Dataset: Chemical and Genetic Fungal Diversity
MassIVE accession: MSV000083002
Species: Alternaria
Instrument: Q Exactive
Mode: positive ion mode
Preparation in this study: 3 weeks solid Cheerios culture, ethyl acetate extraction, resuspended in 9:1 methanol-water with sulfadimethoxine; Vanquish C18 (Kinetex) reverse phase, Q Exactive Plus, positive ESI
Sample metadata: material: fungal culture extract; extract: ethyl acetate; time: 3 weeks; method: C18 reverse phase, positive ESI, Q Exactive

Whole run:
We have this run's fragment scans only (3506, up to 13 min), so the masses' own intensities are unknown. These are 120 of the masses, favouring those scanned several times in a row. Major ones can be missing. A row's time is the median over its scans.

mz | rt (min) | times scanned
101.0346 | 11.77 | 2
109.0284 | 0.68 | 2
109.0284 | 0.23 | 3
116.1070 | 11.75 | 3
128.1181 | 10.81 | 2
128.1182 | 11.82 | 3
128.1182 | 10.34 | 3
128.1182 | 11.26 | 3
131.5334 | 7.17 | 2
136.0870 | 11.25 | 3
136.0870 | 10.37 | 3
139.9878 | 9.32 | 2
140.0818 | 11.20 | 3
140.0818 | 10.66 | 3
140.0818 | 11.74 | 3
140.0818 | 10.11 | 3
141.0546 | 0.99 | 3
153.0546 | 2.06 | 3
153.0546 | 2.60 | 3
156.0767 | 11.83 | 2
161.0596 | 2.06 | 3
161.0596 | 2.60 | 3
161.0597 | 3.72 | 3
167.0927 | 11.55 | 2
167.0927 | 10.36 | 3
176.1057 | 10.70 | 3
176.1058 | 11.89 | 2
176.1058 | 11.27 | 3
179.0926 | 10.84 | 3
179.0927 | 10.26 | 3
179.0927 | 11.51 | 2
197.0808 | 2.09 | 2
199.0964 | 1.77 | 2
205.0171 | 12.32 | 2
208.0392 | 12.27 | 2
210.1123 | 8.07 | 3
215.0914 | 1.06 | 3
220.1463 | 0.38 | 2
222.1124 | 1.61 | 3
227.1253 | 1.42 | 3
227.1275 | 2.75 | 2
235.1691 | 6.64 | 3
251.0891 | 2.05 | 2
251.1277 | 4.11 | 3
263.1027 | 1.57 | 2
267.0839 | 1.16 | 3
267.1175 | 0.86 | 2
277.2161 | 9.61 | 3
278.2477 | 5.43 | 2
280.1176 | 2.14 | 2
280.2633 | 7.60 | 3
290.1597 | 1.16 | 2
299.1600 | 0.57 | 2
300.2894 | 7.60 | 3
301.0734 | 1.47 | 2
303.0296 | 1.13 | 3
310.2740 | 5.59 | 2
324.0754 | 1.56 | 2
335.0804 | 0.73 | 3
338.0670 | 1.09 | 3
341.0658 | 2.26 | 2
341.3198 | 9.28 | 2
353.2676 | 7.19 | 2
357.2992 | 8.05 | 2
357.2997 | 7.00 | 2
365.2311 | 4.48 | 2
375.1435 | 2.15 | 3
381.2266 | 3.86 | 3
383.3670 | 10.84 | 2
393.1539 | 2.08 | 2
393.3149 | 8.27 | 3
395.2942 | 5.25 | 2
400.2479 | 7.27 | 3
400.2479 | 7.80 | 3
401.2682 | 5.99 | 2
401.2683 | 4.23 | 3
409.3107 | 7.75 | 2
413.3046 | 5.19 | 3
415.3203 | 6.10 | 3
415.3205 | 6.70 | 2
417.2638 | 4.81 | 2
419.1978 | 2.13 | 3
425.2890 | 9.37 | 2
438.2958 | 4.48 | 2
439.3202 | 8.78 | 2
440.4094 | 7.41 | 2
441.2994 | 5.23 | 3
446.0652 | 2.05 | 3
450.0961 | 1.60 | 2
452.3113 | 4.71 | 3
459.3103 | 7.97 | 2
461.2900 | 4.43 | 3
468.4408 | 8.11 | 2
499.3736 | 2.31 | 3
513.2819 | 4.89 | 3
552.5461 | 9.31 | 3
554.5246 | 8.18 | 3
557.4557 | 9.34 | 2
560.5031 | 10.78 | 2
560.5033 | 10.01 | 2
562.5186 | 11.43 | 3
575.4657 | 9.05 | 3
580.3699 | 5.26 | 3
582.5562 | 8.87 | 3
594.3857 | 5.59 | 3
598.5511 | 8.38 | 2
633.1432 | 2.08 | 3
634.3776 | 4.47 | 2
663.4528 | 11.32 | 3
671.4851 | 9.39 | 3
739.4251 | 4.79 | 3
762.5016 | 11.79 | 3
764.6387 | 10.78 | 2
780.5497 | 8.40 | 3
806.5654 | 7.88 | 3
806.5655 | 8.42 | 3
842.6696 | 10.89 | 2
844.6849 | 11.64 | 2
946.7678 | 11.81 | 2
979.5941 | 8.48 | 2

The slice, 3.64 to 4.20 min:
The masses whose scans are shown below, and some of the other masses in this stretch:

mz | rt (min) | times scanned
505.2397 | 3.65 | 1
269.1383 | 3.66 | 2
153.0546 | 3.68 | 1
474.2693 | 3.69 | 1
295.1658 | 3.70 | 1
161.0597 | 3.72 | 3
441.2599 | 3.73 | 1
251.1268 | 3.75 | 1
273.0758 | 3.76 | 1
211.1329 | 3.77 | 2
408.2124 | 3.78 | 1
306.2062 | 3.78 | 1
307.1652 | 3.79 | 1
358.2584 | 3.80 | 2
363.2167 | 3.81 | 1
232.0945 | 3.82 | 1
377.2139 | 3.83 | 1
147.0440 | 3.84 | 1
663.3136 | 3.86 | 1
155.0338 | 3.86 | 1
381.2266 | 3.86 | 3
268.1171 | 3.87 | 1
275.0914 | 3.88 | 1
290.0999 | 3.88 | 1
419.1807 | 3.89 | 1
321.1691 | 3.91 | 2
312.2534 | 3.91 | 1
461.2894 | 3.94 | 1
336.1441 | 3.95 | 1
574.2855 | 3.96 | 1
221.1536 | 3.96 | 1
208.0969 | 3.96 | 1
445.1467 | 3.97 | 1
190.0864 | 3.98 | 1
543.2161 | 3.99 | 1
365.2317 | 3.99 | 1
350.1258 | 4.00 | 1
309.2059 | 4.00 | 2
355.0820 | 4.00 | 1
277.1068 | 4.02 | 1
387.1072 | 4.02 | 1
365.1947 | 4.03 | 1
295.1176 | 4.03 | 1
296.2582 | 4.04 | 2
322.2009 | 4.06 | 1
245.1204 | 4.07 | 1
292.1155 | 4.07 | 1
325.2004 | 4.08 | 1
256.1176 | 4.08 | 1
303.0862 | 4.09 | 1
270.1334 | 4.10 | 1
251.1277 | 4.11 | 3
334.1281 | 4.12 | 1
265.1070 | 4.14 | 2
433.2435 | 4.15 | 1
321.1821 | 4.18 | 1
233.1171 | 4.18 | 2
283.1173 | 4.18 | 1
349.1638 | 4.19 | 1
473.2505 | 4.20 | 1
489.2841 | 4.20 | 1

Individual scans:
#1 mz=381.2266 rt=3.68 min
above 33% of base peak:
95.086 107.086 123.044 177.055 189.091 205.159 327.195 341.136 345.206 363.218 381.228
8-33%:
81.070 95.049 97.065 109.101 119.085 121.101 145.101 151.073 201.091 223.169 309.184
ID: Likely formula C21H32O6 ([M+H]+, ion C21H33O6+). Confidence 0.92.
Assigned peaks:
- 81.070: C6H9+
- 95.049: C6H7O+
- 95.086: C7H11+
- 97.065: C6H9O+
- 107.086: C8H11+
- 109.101: C8H13+
- 119.085: C9H11+
- 123.044: C7H7O2+
- 145.101: C11H13+
- 177.055: C10H9O3+
- 189.091: C12H13O2+
- 201.091: C13H13O2+
- 205.159: C14H21O+
- 223.169: C14H23O2+
- 309.184: C21H25O2+
- 327.195: C21H27O3+ (3 H2O lost)
- 345.206: C21H29O4+ (2 H2O lost)
- 381.228: C21H33O6+ precursor

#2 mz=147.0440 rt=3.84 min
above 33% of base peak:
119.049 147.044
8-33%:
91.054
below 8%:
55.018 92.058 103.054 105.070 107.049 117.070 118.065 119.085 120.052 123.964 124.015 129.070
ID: Composition C9H7O2+; not identified further. Confidence 1.00.
Assigned peaks:
- 91.054: C7H7+ (C2O2 lost)
- 119.049: C8H7O+ (CO lost)
- 147.044: C9H7O2+ precursor

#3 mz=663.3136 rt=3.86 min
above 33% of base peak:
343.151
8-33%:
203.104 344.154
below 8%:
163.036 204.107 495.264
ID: Composition C36H48NaO10+; not identified further. Confidence 0.92.
Assigned peaks:
- 163.036: C7H8NaO3+
- 203.104: C11H16NaO2+
- 343.151: C18H24NaO5+

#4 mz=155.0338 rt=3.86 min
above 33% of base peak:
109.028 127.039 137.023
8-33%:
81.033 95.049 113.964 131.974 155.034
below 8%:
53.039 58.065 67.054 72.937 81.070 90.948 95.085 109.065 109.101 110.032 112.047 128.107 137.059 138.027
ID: Likely formula C7H6O4 ([M+H]+, ion C7H7O4+). Confidence 0.90.
Assigned peaks:
- 53.039: C4H5+
- 67.054: C5H7+ (C2O4 lost)
- 81.033: C5H5O+ (C2H2O3 lost)
- 109.028: C6H5O2+ (CH2O2 lost)
- 127.039: C6H7O3+ (CO lost)
- 137.023: C7H5O3+ (H2O lost)
- 155.034: C7H7O4+ precursor

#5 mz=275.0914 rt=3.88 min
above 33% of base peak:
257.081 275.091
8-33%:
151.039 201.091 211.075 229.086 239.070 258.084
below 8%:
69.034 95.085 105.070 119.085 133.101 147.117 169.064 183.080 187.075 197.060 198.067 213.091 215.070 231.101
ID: Composition C15H15O5+; not identified further. Confidence 1.00. Likely class: Benzopyrans.
Assigned peaks:
- 151.039: C8H7O3+
- 201.091: C13H13O2+ (C2H2O3 lost)
- 211.075: C14H11O2+ (CH2O2 + H2O lost)
- 213.091: C14H13O2+ (CH2O3 lost)
- 229.086: C14H13O3+ (CH2O2 lost)
- 231.101: C14H15O3+ (CO2 lost)
- 239.070: C15H11O3+ (2 H2O lost)
- 257.081: C15H13O4+ (H2O lost)
- 275.091: C15H15O5+ precursor

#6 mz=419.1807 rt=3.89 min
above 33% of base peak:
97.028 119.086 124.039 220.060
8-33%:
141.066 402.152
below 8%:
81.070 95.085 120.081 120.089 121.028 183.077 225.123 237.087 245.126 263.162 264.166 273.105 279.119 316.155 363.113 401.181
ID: Best ion formula, uncertain: C21H27N2O7+. This scan alone may not settle the call. Confidence 0.74.
Assigned peaks:
- 97.028: C5H5O2+
- 119.086: C9H11+
- 121.028: C7H5O2+
- 124.039: C6H6NO2+
- 141.066: C6H9N2O2+
- 220.060: C11H10NO4+
- 237.087: C11H13N2O4+
- 279.119: C10H19N2O7+
- 316.155: C18H22NO4+

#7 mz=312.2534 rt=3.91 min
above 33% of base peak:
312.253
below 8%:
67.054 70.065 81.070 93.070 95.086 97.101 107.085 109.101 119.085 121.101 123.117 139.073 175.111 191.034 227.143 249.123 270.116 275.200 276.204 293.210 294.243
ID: Best ion formula, uncertain: C18H34NO3+. Confidence 0.90.
Assigned peaks:
- 67.054: C5H7+
- 70.065: C4H8N+
- 81.070: C6H9+
- 93.070: C7H9+
- 95.086: C7H11+
- 97.101: C7H13+
- 107.085: C8H11+
- 109.101: C8H13+
- 119.085: C9H11+
- 123.117: C9H15+
- 294.243: C18H32NO2+ (H2O lost)
- 312.253: C18H34NO3+ precursor

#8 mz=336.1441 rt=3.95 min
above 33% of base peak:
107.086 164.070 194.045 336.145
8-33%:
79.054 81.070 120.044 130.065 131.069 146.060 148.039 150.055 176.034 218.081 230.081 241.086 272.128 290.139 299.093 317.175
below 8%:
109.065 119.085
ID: Likely formula C17H21NO6 ([M+H]+, ion C17H22NO6+). Confidence 0.96. Likely class: Carboxylic acids and derivatives.
Assigned peaks:
- 79.054: C6H7+
- 81.070: C6H9+
- 107.086: C8H11+
- 109.065: C7H9O+
- 119.085: C9H11+
- 120.044: C7H6NO+
- 130.065: C9H8N+
- 146.060: C9H8NO+
- 148.039: C8H6NO2+
- 150.055: C8H8NO2+
- 164.070: C9H10NO2+
- 176.034: C9H6NO3+
- 194.045: C9H8NO4+
- 218.081: C12H12NO3+
- 230.081: C13H12NO3+
- 241.086: C15H13O3+
- 272.128: C16H18NO3+ (CH2O2 + H2O lost)
- 290.139: C16H20NO4+ (CH2O2 lost)
- 336.145: C17H22NO6+ precursor

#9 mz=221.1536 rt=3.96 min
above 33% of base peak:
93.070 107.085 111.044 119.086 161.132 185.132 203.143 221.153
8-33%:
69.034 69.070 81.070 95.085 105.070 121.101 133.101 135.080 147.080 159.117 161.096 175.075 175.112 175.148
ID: Composition C14H21O2+; not identified further. Confidence 1.00.
Assigned peaks:
- 69.034: C4H5O+
- 69.070: C5H9+
- 81.070: C6H9+
- 93.070: C7H9+
- 95.085: C7H11+
- 105.070: C8H9+
- 107.085: C8H11+
- 111.044: C6H7O2+
- 119.086: C9H11+
- 133.101: C10H13+ (C4H8O2 lost)
- 135.080: C9H11O+ (C5H10O lost)
- 147.080: C10H11O+ (C4H10O lost)
- 159.117: C12H15+ (C2H6O2 lost)
- 161.096: C11H13O+ (C3H8O lost)
- 161.132: C12H17+ (C2H4O2 lost)
- 175.112: C12H15O+ (C2H6O lost)
- 175.148: C13H19+ (CH2O2 lost)
- 185.132: C14H17+ (2 H2O lost)
- 203.143: C14H19O+ (H2O lost)
- 221.153: C14H21O2+ precursor

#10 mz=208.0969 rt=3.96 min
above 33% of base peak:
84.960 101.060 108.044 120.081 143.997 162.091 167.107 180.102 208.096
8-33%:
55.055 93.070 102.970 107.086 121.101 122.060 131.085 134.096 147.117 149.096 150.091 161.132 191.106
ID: Composition C11H14NO3+; not identified further. Confidence 0.98.
Assigned peaks:
- 55.055: C4H7+
- 93.070: C7H9+
- 101.060: C5H9O2+
- 107.086: C8H11+
- 108.044: C6H6NO+
- 120.081: C8H10N+ (C3H4O3 lost)
- 122.060: C7H8NO+ (C4H6O2 lost)
- 131.085: C10H11+ (CH3NO3 lost)
- 134.096: C9H12N+ (C2H2O3 lost)
- 149.096: C10H13O+ (CHNO2 lost)
- 150.091: C9H12NO+ (C2H2O2 lost)
- 162.091: C10H12NO+ (CH2O2 lost)
- 180.102: C10H14NO2+ (CO lost)
- 208.096: C11H14NO3+ precursor
Chance of each structure for C11H15NO4 [M+H-H2O]+:
- 5-[2-formyl-5-(hydroxymethyl)pyrrol-1-yl]pentanoic acid, O=Cc1ccc(CO)n1CCCCC(=O)O (in silico) (13%)
- something else (87%)

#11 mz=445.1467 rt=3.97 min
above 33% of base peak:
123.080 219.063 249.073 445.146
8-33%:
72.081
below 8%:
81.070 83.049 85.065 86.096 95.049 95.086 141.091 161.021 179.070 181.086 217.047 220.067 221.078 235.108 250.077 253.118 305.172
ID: Likely formula C21H26O9 ([M+Na]+, ion C21H26NaO9+). Confidence 0.95.
Assigned peaks:
- 95.049: C6H7O+
- 123.080: C8H11O+
- 161.021: C7H6NaO3+
- 179.070: C10H11O3+
- 217.047: C10H10NaO4+
- 219.063: C10H12NaO4+
- 221.078: C10H14NaO4+
- 249.073: C11H14NaO5+
- 445.146: C21H26NaO9+ precursor

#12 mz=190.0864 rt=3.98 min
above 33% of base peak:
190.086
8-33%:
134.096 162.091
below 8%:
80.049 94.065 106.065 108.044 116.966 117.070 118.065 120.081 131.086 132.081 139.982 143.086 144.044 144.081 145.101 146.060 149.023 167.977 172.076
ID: Composition C11H12NO2+; not identified further. Confidence 0.99.
Assigned peaks:
- 80.049: C5H6N+
- 94.065: C6H8N+ (C5H4O2 lost)
- 106.065: C7H8N+ (C4H4O2 lost)
- 108.044: C6H6NO+ (C5H6O lost)
- 117.070: C9H9+ (C2H3NO2 lost)
- 118.065: C8H8N+ (C3H4O2 lost)
- 120.081: C8H10N+ (C3H2O2 lost)
- 131.086: C10H11+ (CHNO2 lost)
- 132.081: C9H10N+ (C2H2O2 lost)
- 134.096: C9H12N+ (C2O2 lost)
- 144.044: C9H6NO+ (C2H6O lost)
- 144.081: C10H10N+ (CH2O2 lost)
- 146.060: C9H8NO+ (C2H4O lost)
- 162.091: C10H12NO+ (CO lost)
- 172.076: C11H10NO+ (H2O lost)
- 190.086: C11H12NO2+ precursor

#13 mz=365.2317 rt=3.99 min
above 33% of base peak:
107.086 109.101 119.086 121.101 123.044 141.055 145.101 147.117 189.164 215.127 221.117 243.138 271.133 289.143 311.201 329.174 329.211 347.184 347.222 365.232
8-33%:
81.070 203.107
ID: Likely formula C21H32O5 ([M+H]+, ion C21H33O5+). Confidence 0.84.
Assigned peaks:
- 81.070: C6H9+
- 107.086: C8H11+
- 109.101: C8H13+
- 119.086: C9H11+
- 123.044: C7H7O2+
- 141.055: C7H9O3+
- 145.101: C11H13+
- 147.117: C11H15+
- 189.164: C14H21+
- 203.107: C13H15O2+
- 215.127: C11H19O4+
- 221.117: C13H17O3+
- 311.201: C21H27O2+ (3 H2O lost)
- 329.211: C21H29O3+ (2 H2O lost)
- 347.222: C21H31O4+ (H2O lost)
- 365.232: C21H33O5+ precursor
Chance of each structure for C21H32O5 [M+H]+:
- Talarolutin B, CC1CC(=O)C2=C(O1)OC1(C)CCC3C(C)(C)C(O)CC(O)C3(C)C1C2 (7%)
- Bicycloalternarene 8, CC(=CCC=C(C)C1CCC(C)(O)C1CC1=C(O)C(O)CCC1=O)CO (6%)
- something else (87%)

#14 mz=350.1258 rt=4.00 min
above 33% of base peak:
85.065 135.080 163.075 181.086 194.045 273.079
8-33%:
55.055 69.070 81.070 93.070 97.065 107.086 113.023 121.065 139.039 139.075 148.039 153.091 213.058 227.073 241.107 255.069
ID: Best ion formula, uncertain: C14H24NO7S+. Confidence 0.81.
Assigned peaks:
- 55.055: C4H7+
- 69.070: C5H9+
- 81.070: C6H9+
- 85.065: C5H9O+
- 93.070: C7H9+
- 97.065: C6H9O+
- 107.086: C8H11+
- 113.023: C5H5O3+
- 121.065: C8H9O+
- 135.080: C9H11O+
- 139.039: C7H7O3+
- 139.075: C8H11O2+
- 153.091: C9H13O2+
- 163.075: C10H11O2+
- 181.086: C10H13O3+
- 213.058: C10H13O3S+
- 227.073: C11H15O3S+
- 241.107: C12H17O5+
- 255.069: C12H15O4S+
- 273.079: C12H17O5S+ (C2H7NO2 lost)

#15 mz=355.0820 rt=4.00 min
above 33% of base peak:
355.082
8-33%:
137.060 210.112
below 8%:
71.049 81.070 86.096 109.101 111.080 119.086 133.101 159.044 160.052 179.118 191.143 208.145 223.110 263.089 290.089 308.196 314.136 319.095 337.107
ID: Fragments with one fitting formula: 137.060 C8H9O2+, 133.101 C10H13+, 119.086 C9H11+, 111.080 C7H11O+, 109.101 C8H13+, 86.096 C5H12N+, 81.070 C6H9+, 71.049 C4H7O+.

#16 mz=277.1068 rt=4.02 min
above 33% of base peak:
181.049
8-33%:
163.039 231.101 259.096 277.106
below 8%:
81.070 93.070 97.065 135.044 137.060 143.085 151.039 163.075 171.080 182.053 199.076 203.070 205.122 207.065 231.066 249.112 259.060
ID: Composition C15H17O5+; not identified further. Confidence 1.00.
Assigned peaks:
- 163.039: C9H7O3+
- 181.049: C9H9O4+ (C6H8O lost)
- 231.101: C14H15O3+ (CH2O2 lost)
- 259.096: C15H15O4+ (H2O lost)
- 277.106: C15H17O5+ precursor

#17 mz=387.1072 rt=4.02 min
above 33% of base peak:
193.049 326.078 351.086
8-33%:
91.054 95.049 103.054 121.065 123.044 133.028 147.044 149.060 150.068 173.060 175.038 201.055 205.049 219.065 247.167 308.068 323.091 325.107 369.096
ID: Likely formula C20H18O8 ([M+H]+, ion C20H19O8+). Confidence 0.96.
Assigned peaks:
- 91.054: C7H7+
- 95.049: C6H7O+
- 103.054: C8H7+
- 121.065: C8H9O+
- 123.044: C7H7O2+
- 133.028: C8H5O2+
- 147.044: C9H7O2+
- 149.060: C9H9O2+
- 150.068: C9H10O2+•
- 173.060: C11H9O2+
- 175.038: C10H7O3+
- 193.049: C10H9O4+
- 201.055: C12H9O3+
- 205.049: C11H9O4+
- 219.065: C12H11O4+
- 308.068: C18H12O5+•
- 323.091: C19H15O5+ (CH2O2 + H2O lost)
- 325.107: C19H17O5+ (CH2O3 lost)
- 326.078: C18H14O6+•
- 351.086: C20H15O6+ (2 H2O lost)
- 369.096: C20H17O7+ (H2O lost)
Chance of each structure for C20H18O8 [M+H]+:
- DCA-CC, COc1cc(C2Oc3c(OC)cc(C=CC(=O)O)cc3C2C(=O)O)ccc1O (9%)
- COc1cc(C=CC(=O)O)ccc1Oc1cc(C=CC(=O)O)cc(OC)c1O (4%)
- something else (87%)

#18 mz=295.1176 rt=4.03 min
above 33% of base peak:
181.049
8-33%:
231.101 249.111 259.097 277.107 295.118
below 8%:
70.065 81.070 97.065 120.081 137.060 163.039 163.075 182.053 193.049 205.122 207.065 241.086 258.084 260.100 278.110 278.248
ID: Likely formula C15H18O6 ([M+H]+, ion C15H19O6+). Confidence 0.98.
Assigned peaks:
- 163.039: C9H7O3+
- 181.049: C9H9O4+
- 205.122: C13H17O2+ (C2H2O4 lost)
- 231.101: C14H15O3+ (CH2O2 + H2O lost)
- 249.111: C14H17O4+ (CH2O2 lost)
- 259.097: C15H15O4+ (2 H2O lost)
- 277.107: C15H17O5+ (H2O lost)
- 295.118: C15H19O6+ precursor

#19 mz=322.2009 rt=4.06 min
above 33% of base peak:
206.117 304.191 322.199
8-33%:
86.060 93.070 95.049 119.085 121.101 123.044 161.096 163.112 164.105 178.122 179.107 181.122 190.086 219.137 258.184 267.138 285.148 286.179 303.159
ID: Composition C18H28NO4+; not identified further. Confidence 0.99.
Assigned peaks:
- 86.060: C4H8NO+
- 93.070: C7H9+
- 95.049: C6H7O+
- 119.085: C9H11+
- 123.044: C7H7O2+
- 161.096: C11H13O+
- 163.112: C11H15O+
- 178.122: C11H16NO+
- 179.107: C11H15O2+
- 181.122: C11H17O2+
- 190.086: C11H12NO2+
- 206.117: C12H16NO2+
- 219.137: C14H19O2+
- 304.191: C18H26NO3+ (H2O lost)
- 322.199: C18H28NO4+ precursor

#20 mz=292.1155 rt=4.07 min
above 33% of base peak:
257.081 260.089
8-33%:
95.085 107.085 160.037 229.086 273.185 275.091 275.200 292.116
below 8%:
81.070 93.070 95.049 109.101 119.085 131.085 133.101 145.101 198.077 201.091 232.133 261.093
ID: Best ion formula, uncertain: C13H19NNaO5+. This scan alone may not settle the call.

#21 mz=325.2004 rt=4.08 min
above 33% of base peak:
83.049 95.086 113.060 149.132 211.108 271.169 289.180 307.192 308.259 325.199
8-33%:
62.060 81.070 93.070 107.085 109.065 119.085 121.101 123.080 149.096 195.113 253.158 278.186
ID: Neutral losses: 2 H2O to 289.180, 3 H2O to 271.169. Fragments with one fitting formula: 149.132 C11H17+, 149.096 C10H13O+, 123.080 C8H11O+, 119.085 C9H11+, 113.060 C6H9O2+, 109.065 C7H9O+, 107.085 C8H11+, 95.086 C7H11+, 93.070 C7H9+, 83.049 C5H7O+, 81.070 C6H9+, 62.060 C2H8NO+.

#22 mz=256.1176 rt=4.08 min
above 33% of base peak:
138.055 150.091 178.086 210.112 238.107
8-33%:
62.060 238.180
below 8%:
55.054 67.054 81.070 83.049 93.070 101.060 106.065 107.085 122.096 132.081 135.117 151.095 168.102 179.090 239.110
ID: Likely formula C12H17NO5 ([M+H]+, ion C12H18NO5+). Confidence 0.96.
Assigned peaks:
- 62.060: C2H8NO+
- 83.049: C5H7O+
- 93.070: C7H9+
- 101.060: C5H9O2+
- 106.065: C7H8N+
- 135.117: C10H15+
- 138.055: C7H8NO2+
- 150.091: C9H12NO+
- 168.102: C9H14NO2+ (C3H4O3 lost)
- 178.086: C10H12NO2+ (C2H6O3 lost)
- 210.112: C11H16NO3+ (CH2O2 lost)
- 238.107: C12H16NO4+ (H2O lost)

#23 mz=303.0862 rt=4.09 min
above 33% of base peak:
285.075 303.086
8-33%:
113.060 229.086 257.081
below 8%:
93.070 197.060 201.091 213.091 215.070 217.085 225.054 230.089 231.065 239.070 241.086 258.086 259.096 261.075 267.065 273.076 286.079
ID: Likely formula C16H14O6 ([M+H]+, ion C16H15O6+). Confidence 0.93.
Assigned peaks:
- 113.060: C6H9O2+
- 213.091: C14H13O2+ (C2H2O4 lost)
- 229.086: C14H13O3+ (C2H2O3 lost)
- 231.065: C13H11O4+ (C3H4O2 lost)
- 239.070: C15H11O3+ (CH2O2 + H2O lost)
- 241.086: C15H13O3+ (CH2O3 lost)
- 257.081: C15H13O4+ (CH2O2 lost)
- 259.096: C15H15O4+ (CO2 lost)
- 267.065: C16H11O4+ (2 H2O lost)
- 273.076: C15H13O5+ (CH2O lost)
- 285.075: C16H13O5+ (H2O lost)
- 303.086: C16H15O6+ precursor

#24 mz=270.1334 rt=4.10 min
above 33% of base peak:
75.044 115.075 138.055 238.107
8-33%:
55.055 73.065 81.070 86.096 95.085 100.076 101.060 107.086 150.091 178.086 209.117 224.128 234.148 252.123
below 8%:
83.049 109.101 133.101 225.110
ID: Likely formula C13H19NO5 ([M+H]+, ion C13H20NO5+). Confidence 0.88.
Assigned peaks:
- 55.055: C4H7+
- 73.065: C4H9O+
- 75.044: C3H7O2+
- 81.070: C6H9+
- 83.049: C5H7O+
- 86.096: C5H12N+
- 95.085: C7H11+
- 100.076: C5H10NO+
- 101.060: C5H9O2+
- 107.086: C8H11+
- 109.101: C8H13+
- 115.075: C6H11O2+
- 133.101: C10H13+
- 138.055: C7H8NO2+
- 150.091: C9H12NO+
- 178.086: C10H12NO2+ (C3H8O3 lost)
- 209.117: C12H17O3+ (CH3NO2 lost)
- 224.128: C12H18NO3+ (CH2O2 lost)
- 238.107: C12H16NO4+ (CH4O lost)
- 252.123: C13H18NO4+ (H2O lost)

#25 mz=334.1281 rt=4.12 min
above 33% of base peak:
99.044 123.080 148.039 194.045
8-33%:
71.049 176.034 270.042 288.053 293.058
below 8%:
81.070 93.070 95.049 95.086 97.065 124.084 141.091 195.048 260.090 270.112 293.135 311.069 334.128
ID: Composition C17H20NO6+; not identified further. Confidence 0.96.
Assigned peaks:
- 71.049: C4H7O+
- 81.070: C6H9+
- 93.070: C7H9+
- 95.049: C6H7O+
- 95.086: C7H11+
- 97.065: C6H9O+
- 99.044: C5H7O2+
- 123.080: C8H11O+
- 141.091: C8H13O2+
- 148.039: C8H6NO2+
- 176.034: C9H6NO3+
- 194.045: C9H8NO4+
- 334.128: C17H20NO6+ precursor

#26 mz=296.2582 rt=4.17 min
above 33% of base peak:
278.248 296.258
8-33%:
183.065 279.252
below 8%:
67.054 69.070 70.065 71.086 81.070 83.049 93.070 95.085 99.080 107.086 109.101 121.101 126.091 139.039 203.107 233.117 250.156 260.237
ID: Composition C18H34NO2+; not identified further. Confidence 0.99.
Assigned peaks:
- 278.248: C18H32NO+ (H2O lost)
- 296.258: C18H34NO2+ precursor

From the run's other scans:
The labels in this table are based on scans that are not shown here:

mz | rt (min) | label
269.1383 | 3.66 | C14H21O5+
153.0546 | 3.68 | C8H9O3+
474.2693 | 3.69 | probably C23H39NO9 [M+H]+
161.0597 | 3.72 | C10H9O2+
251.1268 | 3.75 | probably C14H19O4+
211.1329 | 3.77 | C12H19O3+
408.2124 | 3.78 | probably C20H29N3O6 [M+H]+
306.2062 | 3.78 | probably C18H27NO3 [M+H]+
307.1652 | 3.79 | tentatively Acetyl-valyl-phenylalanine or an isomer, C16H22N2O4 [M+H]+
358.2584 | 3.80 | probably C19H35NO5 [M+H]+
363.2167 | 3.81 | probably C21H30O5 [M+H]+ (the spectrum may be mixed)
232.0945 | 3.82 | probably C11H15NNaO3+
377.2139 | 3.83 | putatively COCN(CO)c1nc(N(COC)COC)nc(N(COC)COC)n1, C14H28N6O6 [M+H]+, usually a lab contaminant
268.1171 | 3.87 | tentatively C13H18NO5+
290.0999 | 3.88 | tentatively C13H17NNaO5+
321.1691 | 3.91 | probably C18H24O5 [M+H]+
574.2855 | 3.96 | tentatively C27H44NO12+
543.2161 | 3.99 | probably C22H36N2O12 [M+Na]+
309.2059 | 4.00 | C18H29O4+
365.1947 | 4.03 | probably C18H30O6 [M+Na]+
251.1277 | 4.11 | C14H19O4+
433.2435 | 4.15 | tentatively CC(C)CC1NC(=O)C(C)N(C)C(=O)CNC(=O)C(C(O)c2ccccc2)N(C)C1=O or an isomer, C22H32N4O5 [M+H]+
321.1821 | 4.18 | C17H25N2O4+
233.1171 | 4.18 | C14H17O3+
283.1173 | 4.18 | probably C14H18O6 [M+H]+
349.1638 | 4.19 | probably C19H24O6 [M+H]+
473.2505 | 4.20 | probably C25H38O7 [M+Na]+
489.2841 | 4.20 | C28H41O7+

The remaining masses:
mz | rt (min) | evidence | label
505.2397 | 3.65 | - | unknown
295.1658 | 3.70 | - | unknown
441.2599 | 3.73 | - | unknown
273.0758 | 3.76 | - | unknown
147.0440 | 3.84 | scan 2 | C9H7O2+
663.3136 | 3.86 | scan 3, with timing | probably [2M+Na]+ of the molecule that gives 321.1691 (C18H24O5)
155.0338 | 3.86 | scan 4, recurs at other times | probably C7H6O4 [M+H]+ (perhaps background, or a peak's tail)
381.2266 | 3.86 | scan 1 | probably C21H32O6 [M+H]+
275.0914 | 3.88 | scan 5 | C15H15O5+
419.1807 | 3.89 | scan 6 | tentatively C21H27N2O7+
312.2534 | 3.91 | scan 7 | tentatively C18H34NO3+
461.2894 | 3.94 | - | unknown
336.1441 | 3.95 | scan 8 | probably C17H21NO6 [M+H]+
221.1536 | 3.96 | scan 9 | C14H21O2+
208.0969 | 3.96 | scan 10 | C11H14NO3+
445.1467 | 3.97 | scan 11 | probably C21H26O9 [M+Na]+
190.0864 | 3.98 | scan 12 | C11H12NO2+
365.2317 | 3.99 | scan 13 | probably C21H32O5 [M+H]+
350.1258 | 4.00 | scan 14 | tentatively C14H24NO7S+
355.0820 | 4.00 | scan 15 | unknown
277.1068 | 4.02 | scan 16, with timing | probably [M+H-H2O]+ of the molecule that gives 295.1176 (C15H18O6)
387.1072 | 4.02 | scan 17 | probably C20H18O8 [M+H]+
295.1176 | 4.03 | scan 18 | probably C15H18O6 [M+H]+
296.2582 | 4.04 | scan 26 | C18H34NO2+
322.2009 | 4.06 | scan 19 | C18H28NO4+
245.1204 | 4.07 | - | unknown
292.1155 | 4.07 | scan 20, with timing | probably [M+Na]+ of the molecule that gives 270.1334 (C13H19NO5)
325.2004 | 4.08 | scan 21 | unknown
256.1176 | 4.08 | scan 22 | probably C12H17NO5 [M+H]+
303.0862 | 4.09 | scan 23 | probably C16H14O6 [M+H]+
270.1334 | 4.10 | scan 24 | probably C13H19NO5 [M+H]+
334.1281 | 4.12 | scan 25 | C17H20NO6+
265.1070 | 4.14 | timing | probably [M+H-H2O]+ of the molecule that gives 283.1173 (C14H18O6)

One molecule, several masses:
- At 3.91 min, 2 masses probably come from one molecule, C18H24O5: 321.1691 [M+H]+ and 663.3136 [2M+Na]+.
- At 4.03 min, 2 masses probably come from one molecule, C15H18O6: 295.1176 [M+H]+ and 277.1068 [M+H-H2O]+.
- At 4.10 min, 2 masses probably come from one molecule, C13H19NO5: 270.1334 [M+H]+ and 292.1155 [M+Na]+.
- At 4.18 min, 2 masses probably come from one molecule, C14H18O6: 283.1173 [M+H]+ and 265.1070 [M+H-H2O]+.